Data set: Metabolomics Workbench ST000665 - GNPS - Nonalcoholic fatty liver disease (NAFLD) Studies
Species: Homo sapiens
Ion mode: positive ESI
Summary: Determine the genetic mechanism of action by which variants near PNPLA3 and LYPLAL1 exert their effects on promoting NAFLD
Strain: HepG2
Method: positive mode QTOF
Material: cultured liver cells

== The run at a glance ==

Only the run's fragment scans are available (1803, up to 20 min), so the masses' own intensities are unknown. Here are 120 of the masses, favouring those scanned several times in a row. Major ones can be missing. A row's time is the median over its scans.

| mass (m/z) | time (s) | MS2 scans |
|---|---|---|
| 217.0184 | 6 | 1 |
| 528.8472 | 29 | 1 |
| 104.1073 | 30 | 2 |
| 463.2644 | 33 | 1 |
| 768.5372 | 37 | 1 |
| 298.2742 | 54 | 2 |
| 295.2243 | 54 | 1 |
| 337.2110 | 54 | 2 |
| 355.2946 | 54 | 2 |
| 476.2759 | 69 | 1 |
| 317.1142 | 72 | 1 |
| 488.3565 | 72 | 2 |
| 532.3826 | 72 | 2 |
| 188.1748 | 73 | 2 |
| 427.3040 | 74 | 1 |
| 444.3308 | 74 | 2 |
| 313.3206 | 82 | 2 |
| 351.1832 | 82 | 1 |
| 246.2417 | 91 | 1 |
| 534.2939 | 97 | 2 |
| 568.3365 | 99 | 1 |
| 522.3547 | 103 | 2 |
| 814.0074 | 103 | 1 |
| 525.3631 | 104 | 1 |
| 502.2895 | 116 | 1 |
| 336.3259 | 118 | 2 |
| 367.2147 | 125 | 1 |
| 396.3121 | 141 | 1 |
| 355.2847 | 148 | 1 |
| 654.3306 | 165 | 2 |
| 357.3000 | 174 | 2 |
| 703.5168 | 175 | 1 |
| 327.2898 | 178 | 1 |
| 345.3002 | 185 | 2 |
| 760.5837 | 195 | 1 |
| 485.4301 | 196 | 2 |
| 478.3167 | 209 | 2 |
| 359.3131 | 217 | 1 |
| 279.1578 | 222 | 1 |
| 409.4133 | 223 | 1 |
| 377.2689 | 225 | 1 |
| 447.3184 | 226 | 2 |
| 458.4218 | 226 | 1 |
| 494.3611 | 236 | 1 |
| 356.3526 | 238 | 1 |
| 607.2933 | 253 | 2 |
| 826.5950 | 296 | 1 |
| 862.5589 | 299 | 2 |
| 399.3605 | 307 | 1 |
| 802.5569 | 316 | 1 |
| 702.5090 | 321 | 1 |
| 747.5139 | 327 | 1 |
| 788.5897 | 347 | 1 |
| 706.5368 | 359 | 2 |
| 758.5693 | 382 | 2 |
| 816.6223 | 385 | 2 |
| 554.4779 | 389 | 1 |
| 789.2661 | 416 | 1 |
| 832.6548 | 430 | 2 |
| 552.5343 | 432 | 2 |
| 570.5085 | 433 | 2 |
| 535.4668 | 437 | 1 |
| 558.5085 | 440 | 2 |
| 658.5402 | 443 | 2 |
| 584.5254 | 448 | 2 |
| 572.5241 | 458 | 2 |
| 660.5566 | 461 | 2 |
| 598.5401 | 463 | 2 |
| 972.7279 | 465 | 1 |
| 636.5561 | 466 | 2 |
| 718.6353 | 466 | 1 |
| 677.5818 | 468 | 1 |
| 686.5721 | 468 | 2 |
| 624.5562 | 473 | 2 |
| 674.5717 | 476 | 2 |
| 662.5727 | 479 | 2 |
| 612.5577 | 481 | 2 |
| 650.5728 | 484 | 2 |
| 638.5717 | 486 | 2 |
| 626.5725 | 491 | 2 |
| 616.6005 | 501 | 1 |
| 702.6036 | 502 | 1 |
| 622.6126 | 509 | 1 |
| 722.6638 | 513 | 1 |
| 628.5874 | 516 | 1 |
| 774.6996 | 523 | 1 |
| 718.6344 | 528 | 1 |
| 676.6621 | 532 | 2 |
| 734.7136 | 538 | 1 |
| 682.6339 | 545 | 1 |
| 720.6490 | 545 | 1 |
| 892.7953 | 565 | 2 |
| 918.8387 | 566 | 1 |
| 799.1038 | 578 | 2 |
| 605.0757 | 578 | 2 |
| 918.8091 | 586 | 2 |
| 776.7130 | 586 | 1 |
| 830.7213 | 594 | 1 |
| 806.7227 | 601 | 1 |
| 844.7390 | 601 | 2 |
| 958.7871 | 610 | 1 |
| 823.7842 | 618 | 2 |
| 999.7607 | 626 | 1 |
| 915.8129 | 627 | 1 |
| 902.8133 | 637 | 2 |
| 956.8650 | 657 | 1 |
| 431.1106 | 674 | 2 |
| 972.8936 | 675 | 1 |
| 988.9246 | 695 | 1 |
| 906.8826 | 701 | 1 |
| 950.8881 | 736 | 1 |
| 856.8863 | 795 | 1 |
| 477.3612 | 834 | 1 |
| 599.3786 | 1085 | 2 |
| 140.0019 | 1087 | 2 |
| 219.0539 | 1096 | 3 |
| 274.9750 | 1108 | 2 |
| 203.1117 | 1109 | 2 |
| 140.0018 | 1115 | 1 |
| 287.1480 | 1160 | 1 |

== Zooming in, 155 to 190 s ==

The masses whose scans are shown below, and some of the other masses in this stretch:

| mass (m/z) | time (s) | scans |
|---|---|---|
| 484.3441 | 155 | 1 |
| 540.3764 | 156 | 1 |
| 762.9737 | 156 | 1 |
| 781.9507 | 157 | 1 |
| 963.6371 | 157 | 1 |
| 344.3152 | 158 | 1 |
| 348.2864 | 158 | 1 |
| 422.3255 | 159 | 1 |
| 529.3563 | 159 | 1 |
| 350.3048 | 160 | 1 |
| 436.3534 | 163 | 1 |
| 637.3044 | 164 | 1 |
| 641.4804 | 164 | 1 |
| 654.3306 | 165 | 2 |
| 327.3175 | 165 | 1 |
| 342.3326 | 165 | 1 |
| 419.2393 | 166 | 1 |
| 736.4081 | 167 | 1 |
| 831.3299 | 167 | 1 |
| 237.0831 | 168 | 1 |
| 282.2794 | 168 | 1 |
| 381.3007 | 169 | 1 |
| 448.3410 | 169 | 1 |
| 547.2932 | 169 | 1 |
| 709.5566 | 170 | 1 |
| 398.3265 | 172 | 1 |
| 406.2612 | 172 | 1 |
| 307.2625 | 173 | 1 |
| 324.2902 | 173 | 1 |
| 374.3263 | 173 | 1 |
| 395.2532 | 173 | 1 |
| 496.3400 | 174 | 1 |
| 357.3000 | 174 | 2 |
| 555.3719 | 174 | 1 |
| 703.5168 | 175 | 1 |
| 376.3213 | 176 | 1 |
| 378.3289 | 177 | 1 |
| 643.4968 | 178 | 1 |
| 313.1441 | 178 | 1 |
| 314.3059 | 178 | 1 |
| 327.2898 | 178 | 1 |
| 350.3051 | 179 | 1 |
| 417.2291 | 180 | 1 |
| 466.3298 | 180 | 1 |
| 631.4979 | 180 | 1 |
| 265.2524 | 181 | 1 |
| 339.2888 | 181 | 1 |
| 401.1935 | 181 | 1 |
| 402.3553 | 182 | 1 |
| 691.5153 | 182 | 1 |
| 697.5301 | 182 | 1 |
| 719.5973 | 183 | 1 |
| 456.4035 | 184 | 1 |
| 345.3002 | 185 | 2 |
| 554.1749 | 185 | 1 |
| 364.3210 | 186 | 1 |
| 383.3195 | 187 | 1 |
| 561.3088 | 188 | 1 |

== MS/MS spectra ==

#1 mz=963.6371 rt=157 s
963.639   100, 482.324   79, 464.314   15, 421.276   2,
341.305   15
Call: Composition C46H97N2O14P2+; not identified further.
Peaks: m/z 963.639 C46H97N2O14P2+ (precursor) | m/z 341.305 C21H41O3+

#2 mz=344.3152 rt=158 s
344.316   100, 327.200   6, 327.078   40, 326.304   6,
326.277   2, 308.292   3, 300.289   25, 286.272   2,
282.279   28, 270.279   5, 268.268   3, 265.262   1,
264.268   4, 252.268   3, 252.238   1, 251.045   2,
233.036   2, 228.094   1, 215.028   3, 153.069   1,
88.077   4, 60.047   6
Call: Tentative composition C20H42NO3+.
Peaks: m/z 344.316 C20H42NO3+ (precursor) | m/z 326.304 C20H40NO2+ (loss of H2O) | m/z 300.289 C18H38NO2+ (loss of C2H4O) | m/z 282.279 C18H36NO+ (loss of C2H6O2) | m/z 270.279 C17H36NO+ (loss of C3H6O2) | m/z 264.268 C18H34N+ | m/z 252.268 C17H34N+ (loss of C3H8O3) | m/z 88.077 C4H10NO+
Candidates for C20H41NO3 [M+H]+, with the chance of each: 16% 4-(hydroxymethyl)-2-methyl-6-tetradecyl-1,3-oxazinan-5-ol, CCCCCCCCCCCCCCC1OC(C)NC(CO)C1O | 84% other

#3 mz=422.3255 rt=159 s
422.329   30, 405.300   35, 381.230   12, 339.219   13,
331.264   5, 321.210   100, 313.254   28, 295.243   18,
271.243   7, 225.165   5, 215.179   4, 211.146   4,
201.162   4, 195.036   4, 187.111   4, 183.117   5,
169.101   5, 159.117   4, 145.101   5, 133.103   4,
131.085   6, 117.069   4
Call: Composition C25H44NO4+; not identified further. Much of the strong signal is not assigned to this ion.

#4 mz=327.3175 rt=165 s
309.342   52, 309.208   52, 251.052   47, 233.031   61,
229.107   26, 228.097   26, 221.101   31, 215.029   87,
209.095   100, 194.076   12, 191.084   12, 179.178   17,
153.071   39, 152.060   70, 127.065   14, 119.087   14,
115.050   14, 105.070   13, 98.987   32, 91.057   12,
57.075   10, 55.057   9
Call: Small ions: 115.050 C4H7N2O2+, 105.070 C8H9+. No confident formula. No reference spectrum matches.

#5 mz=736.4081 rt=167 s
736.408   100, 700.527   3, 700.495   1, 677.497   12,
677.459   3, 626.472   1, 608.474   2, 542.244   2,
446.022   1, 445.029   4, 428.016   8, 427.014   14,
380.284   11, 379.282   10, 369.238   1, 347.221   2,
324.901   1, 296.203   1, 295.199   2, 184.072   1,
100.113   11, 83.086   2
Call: Small ions: 100.113 C6H14N+, 83.086 C6H11+. No confident formula. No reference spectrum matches.

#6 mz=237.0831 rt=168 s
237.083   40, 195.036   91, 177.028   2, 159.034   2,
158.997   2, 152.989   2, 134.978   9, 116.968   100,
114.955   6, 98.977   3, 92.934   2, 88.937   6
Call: Reads as inorganic or metal-containing ion.

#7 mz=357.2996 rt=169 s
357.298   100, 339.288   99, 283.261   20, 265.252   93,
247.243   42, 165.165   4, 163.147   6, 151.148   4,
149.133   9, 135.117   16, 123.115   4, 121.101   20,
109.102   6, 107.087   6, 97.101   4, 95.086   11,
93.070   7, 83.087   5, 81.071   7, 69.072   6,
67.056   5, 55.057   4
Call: C21H40O4, seen as [M+H]+: MG 18:1.
Peaks: m/z 357.298 C21H41O4+ (precursor) | m/z 339.288 C21H39O3+ (loss of H2O) | m/z 265.252 C18H33O+ (loss of C3H8O3) | m/z 247.243 C18H31+ | m/z 163.147 C12H19+ | m/z 151.148 C11H19+ | m/z 149.133 C11H17+ | m/z 135.117 C10H15+ | m/z 121.101 C9H13+ | m/z 109.102 C8H13+ | m/z 97.101 C7H13+ | m/z 95.086 C7H11+ | m/z 93.070 C7H9+ | m/z 81.071 C6H9+

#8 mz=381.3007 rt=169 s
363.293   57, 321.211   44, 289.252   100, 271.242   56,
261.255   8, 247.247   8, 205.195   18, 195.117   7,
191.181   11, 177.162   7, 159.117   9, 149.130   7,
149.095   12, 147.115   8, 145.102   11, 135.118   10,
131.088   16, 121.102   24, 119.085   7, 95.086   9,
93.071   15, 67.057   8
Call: Small ions: 159.117 C12H15+, 145.102 C11H13+, 135.118 C10H15+, 121.102 C9H13+, 95.086 C7H11+, 93.071 C7H9+. No confident formula. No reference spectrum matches.

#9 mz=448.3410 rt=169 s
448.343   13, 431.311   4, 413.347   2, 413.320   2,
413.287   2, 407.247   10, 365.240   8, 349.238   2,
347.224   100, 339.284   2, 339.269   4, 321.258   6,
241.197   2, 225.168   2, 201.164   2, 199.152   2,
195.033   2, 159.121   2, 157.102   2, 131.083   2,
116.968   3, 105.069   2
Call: Tentative composition C27H46NO4+.
Peaks: m/z 448.343 C27H46NO4+ (precursor) | m/z 347.224 C21H31O4+ (loss of C6H15N) | m/z 339.269 C24H35O+ | m/z 321.258 C24H33+

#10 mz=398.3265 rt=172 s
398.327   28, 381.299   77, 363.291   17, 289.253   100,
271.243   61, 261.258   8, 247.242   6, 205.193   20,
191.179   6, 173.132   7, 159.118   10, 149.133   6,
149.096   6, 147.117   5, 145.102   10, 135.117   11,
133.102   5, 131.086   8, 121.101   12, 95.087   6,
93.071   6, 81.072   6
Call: Composition C23H44NO4+; not identified further.
Peaks: m/z 398.327 C23H44NO4+ (precursor) | m/z 381.299 C23H41O4+ (loss of NH3) | m/z 363.291 C23H39O3+ (loss of H2O + NH3) | m/z 289.253 C20H33O+ | m/z 271.243 C20H31+ | m/z 261.258 C19H33+ (loss of C4H11NO4) | m/z 247.242 C18H31+ (loss of C5H13NO4) | m/z 191.179 C14H23+ | m/z 173.132 C13H17+ | m/z 149.133 C11H17+ | m/z 149.096 C10H13O+ | m/z 147.117 C11H15+ | m/z 145.102 C11H13+ | m/z 135.117 C10H15+ | m/z 133.102 C10H13+ | m/z 131.086 C10H11+ | m/z 121.101 C9H13+ | m/z 95.087 C7H11+ | m/z 93.071 C7H9+

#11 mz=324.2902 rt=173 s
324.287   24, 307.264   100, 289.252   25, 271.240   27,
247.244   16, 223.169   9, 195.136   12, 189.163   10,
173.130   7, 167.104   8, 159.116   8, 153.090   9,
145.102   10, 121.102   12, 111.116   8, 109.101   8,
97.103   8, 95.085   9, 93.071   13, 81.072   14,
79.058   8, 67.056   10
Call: A weak lead: FA 20:3, C20H34O2, [M+NH4]+.
Peaks: m/z 324.287 C20H38NO2+ (precursor) | m/z 307.264 C20H35O2+ (loss of NH3) | m/z 289.252 C20H33O+ (loss of H2O + NH3) | m/z 247.244 C18H31+ (loss of C2H7NO2) | m/z 223.169 C14H23O2+ (loss of C6H15N) | m/z 159.116 C12H15+ | m/z 153.090 C9H13O2+ (loss of C11H25N) | m/z 145.102 C11H13+ | m/z 121.102 C9H13+ | m/z 111.116 C8H15+ | m/z 109.101 C8H13+ | m/z 95.085 C7H11+ | m/z 93.071 C7H9+

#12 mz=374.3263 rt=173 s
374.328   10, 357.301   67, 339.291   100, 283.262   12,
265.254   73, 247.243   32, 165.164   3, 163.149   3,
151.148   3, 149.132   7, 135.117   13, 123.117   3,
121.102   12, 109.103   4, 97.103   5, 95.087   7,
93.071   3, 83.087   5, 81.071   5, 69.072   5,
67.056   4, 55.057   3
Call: Appears at about the same time as scan 7, and together they fit one molecule, C21H40O4, as [M+H]+ there and [M+NH4]+ here. Lipid MG 18:1 (C21H40O4, [M+NH4]+); chains and positions are not fixed.
Peaks: m/z 374.328 C21H44NO4+ (precursor) | m/z 357.301 C21H41O4+ (loss of NH3) | m/z 339.291 C21H39O3+ (loss of H2O + NH3) | m/z 283.262 C18H35O2+ (loss of C3H9NO2) | m/z 265.254 C18H33O+ | m/z 247.243 C18H31+ | m/z 149.132 C11H17+ | m/z 135.117 C10H15+ | m/z 121.102 C9H13+ | m/z 95.087 C7H11+

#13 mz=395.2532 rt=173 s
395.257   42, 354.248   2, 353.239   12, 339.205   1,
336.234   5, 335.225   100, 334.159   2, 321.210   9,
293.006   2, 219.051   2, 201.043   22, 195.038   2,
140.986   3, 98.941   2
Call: Comes out with scan 7, and the two masses fit one molecule, C21H40O4, as [M+H]+ there and [M+K]+ here. So this ion is probably C21H40KO4+.

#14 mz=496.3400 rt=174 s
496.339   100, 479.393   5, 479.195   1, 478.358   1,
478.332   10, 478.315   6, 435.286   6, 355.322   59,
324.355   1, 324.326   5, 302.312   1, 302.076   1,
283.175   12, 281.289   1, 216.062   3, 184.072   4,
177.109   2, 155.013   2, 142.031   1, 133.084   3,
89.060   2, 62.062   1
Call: Composition C24H51NO7P+; not identified further. Likely class: Glycerophospholipids.
Peaks: m/z 496.339 C24H51NO7P+ (precursor) | m/z 478.332 C24H49NO6P+ (loss of H2O) | m/z 435.286 C22H44O6P+ (loss of C2H7NO) | m/z 355.322 C22H43O3+ (loss of C2H8NO4P) | m/z 324.326 C21H42NO+ (loss of C3H9O6P) | m/z 216.062 C5H15NO6P+

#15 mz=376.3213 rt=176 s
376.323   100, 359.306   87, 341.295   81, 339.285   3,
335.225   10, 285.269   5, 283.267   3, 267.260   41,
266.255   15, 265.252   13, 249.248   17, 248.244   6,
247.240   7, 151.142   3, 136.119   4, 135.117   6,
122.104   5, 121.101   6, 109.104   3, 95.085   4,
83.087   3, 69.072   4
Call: Small ions: 135.117 C10H15+, 121.101 C9H13+. No confident formula. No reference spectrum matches.

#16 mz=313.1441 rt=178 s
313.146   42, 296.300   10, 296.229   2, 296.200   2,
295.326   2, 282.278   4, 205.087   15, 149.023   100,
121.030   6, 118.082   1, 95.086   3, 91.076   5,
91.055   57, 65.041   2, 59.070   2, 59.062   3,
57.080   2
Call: [M+H]+ of C19H20O4; probably Benzyl butyl phthalate, CCCCOC(=O)c1ccccc1C(=O)OCc1ccccc1 or a near isomer. Likely class: Benzene and substituted derivatives.
Peaks: m/z 313.146 C19H21O4+ (precursor) | m/z 205.087 C12H13O3+ (loss of C7H8O) | m/z 149.023 C8H5O3+ (loss of C11H16O) | m/z 91.076 C4H11O2+ | m/z 91.055 C7H7+
Candidates for C19H20O4 [M+H]+, with the chance of each: 44% Benzyl butyl phthalate, CCCCOC(=O)c1ccccc1C(=O)OCc1ccccc1 | 56% other

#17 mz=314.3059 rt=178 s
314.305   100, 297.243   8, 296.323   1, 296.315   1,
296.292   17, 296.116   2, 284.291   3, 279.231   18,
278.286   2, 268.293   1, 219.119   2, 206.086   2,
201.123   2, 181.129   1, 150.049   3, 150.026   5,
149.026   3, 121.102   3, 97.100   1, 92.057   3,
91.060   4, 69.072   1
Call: Tentative composition C19H40NO2+.

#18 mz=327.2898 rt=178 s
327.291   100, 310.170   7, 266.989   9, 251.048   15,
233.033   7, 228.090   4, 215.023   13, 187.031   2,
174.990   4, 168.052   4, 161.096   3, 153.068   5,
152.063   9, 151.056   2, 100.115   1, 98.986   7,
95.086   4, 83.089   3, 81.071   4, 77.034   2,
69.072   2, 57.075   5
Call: Tentative composition C20H39O3+. Another ion of the same compound would help confirm this.

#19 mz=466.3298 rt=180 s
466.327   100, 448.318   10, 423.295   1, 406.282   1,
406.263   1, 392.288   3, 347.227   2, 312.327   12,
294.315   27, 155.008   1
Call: Likely formula C23H48NO6P ([M+H]+, ion C23H49NO6P+). Likely class: Glycerophospholipids.
Peaks: m/z 466.327 C23H49NO6P+ (precursor) | m/z 448.318 C23H47NO5P+ (loss of H2O) | m/z 312.327 C20H42NO+ (loss of C3H7O5P) | m/z 294.315 C20H40N+ (loss of C3H9O6P)

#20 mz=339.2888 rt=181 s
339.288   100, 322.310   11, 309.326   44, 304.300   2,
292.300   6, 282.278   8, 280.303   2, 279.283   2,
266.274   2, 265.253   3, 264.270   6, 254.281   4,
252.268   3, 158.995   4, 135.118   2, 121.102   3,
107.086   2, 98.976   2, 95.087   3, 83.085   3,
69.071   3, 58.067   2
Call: Composition C21H39O3+; not identified further. Another ion of the same compound would help confirm this.

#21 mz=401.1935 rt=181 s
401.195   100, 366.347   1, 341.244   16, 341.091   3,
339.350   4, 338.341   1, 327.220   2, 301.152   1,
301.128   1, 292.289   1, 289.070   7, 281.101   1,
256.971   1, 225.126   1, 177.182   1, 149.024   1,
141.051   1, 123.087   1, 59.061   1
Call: Tentative composition C21H30NaO6+.

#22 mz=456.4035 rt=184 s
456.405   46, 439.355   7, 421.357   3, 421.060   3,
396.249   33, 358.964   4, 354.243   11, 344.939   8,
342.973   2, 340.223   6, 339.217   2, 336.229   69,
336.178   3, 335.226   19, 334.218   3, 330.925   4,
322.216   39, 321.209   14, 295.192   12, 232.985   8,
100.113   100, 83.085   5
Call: Small ions: 100.113 C6H14N+, 83.085 C6H11+. No confident formula. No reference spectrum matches.

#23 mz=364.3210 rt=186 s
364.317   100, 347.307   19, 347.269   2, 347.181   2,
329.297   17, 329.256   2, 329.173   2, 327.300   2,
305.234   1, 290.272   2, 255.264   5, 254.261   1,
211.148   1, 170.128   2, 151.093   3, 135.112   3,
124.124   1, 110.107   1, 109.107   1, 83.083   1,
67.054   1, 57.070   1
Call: Small ions: 135.112 C5H15N2O2+, 67.054 C5H7+. No confident formula. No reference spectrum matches.

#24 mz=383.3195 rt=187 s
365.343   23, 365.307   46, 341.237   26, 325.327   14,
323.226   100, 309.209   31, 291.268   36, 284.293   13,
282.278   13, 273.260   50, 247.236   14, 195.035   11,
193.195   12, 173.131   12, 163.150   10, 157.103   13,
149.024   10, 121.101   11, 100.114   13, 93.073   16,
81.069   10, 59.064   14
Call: Small ions: 121.101 C9H13+. No confident formula. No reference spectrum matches.

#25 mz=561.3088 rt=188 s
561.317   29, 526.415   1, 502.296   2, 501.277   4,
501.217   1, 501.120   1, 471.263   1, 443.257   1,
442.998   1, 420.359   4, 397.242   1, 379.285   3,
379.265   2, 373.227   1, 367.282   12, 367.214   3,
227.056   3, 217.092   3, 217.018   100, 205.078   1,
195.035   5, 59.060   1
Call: Tentative formulas, best first: C28H51O7P2+ 0.32. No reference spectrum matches.

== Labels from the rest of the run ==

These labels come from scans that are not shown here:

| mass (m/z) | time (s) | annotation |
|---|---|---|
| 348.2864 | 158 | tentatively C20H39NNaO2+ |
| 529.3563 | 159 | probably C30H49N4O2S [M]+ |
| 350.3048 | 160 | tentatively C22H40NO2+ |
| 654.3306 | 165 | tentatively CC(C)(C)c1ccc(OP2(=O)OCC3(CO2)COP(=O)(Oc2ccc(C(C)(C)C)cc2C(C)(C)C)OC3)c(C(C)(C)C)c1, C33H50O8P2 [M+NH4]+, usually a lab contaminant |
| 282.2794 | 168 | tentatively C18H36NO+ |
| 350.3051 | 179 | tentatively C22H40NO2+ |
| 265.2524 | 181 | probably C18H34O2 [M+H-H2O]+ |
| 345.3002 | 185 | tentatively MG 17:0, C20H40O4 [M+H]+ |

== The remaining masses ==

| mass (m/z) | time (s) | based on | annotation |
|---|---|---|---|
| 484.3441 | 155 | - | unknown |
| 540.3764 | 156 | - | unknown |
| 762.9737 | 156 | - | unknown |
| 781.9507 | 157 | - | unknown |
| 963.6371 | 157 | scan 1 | C46H97N2O14P2+ |
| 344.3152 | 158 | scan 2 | tentatively C20H42NO3+ |
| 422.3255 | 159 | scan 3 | probably C25H44NO4+ (the spectrum may be mixed) |
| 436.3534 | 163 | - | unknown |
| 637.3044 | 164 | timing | probably [M+H]+ of the molecule that gives 654.3306 (C33H50O8P2), usually a lab contaminant |
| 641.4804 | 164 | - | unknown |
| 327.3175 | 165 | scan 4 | unknown |
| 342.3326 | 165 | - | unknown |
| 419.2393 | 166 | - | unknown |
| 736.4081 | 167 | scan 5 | unknown |
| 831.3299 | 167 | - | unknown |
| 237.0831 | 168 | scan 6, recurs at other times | probably an inorganic or metal-containing ion (perhaps background, or a peak's tail) |
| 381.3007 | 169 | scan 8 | unknown |
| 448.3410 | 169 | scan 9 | tentatively C27H46NO4+ |
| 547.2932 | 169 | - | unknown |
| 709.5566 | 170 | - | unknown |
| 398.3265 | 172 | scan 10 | C23H44NO4+ |
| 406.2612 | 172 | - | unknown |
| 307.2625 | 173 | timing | probably [M+H]+ of the molecule that gives 324.2902 (tentatively FA 20:3) |
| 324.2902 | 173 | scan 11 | tentatively FA 20:3, C20H34O2 [M+NH4]+ |
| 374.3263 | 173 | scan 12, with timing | probably [M+NH4]+ of the molecule that gives 357.3000 (putatively MG 18:1) |
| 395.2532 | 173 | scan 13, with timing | probably [M+K]+ of the molecule that gives 357.3000 (putatively MG 18:1) |
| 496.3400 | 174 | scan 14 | C24H51NO7P+ |
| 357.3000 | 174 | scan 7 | putatively MG 18:1, C21H40O4 [M+H]+ |
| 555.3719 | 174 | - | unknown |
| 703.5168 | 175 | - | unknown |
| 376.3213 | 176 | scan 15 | unknown |
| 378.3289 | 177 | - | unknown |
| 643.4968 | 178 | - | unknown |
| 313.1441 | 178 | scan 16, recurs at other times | likely Benzyl butyl phthalate or an isomer, C19H20O4 [M+H]+, usually a lab contaminant (perhaps background, or a peak's tail) |
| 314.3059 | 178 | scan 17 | tentatively C19H40NO2+ |
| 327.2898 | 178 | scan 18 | tentatively C20H39O3+ |
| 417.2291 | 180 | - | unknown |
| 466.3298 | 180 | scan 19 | probably C23H48NO6P [M+H]+ |
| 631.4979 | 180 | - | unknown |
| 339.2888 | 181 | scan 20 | probably C21H39O3+ |
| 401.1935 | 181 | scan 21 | tentatively C21H30NaO6+ |
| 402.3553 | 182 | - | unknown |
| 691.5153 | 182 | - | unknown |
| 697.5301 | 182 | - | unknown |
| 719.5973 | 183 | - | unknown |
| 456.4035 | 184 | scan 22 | unknown |
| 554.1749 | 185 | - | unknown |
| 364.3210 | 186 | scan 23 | unknown |
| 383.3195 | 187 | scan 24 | unknown |
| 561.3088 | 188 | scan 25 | unknown |

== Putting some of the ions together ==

- At 165 s, 2 masses probably come from one molecule, tentatively CC(C)(C)c1ccc(OP2(=O)OCC3(CO2)COP(=O)(Oc2ccc(C(C)(C)C)cc2C(C)(C)C)OC3)c(C(C)(C)C)c1 (C33H50O8P2), usually a lab contaminant: 654.3306 [M+NH4]+ and 637.3044 [M+H]+.
- At 173 s, 2 masses probably come from one molecule, tentatively FA 20:3 (C20H34O2): 324.2902 [M+NH4]+ and 307.2625 [M+H]+.
- At 174 s, 3 masses probably come from one molecule, putatively MG 18:1 (C21H40O4): 357.3000 [M+H]+, 374.3263 [M+NH4]+ and 395.2532 [M+K]+.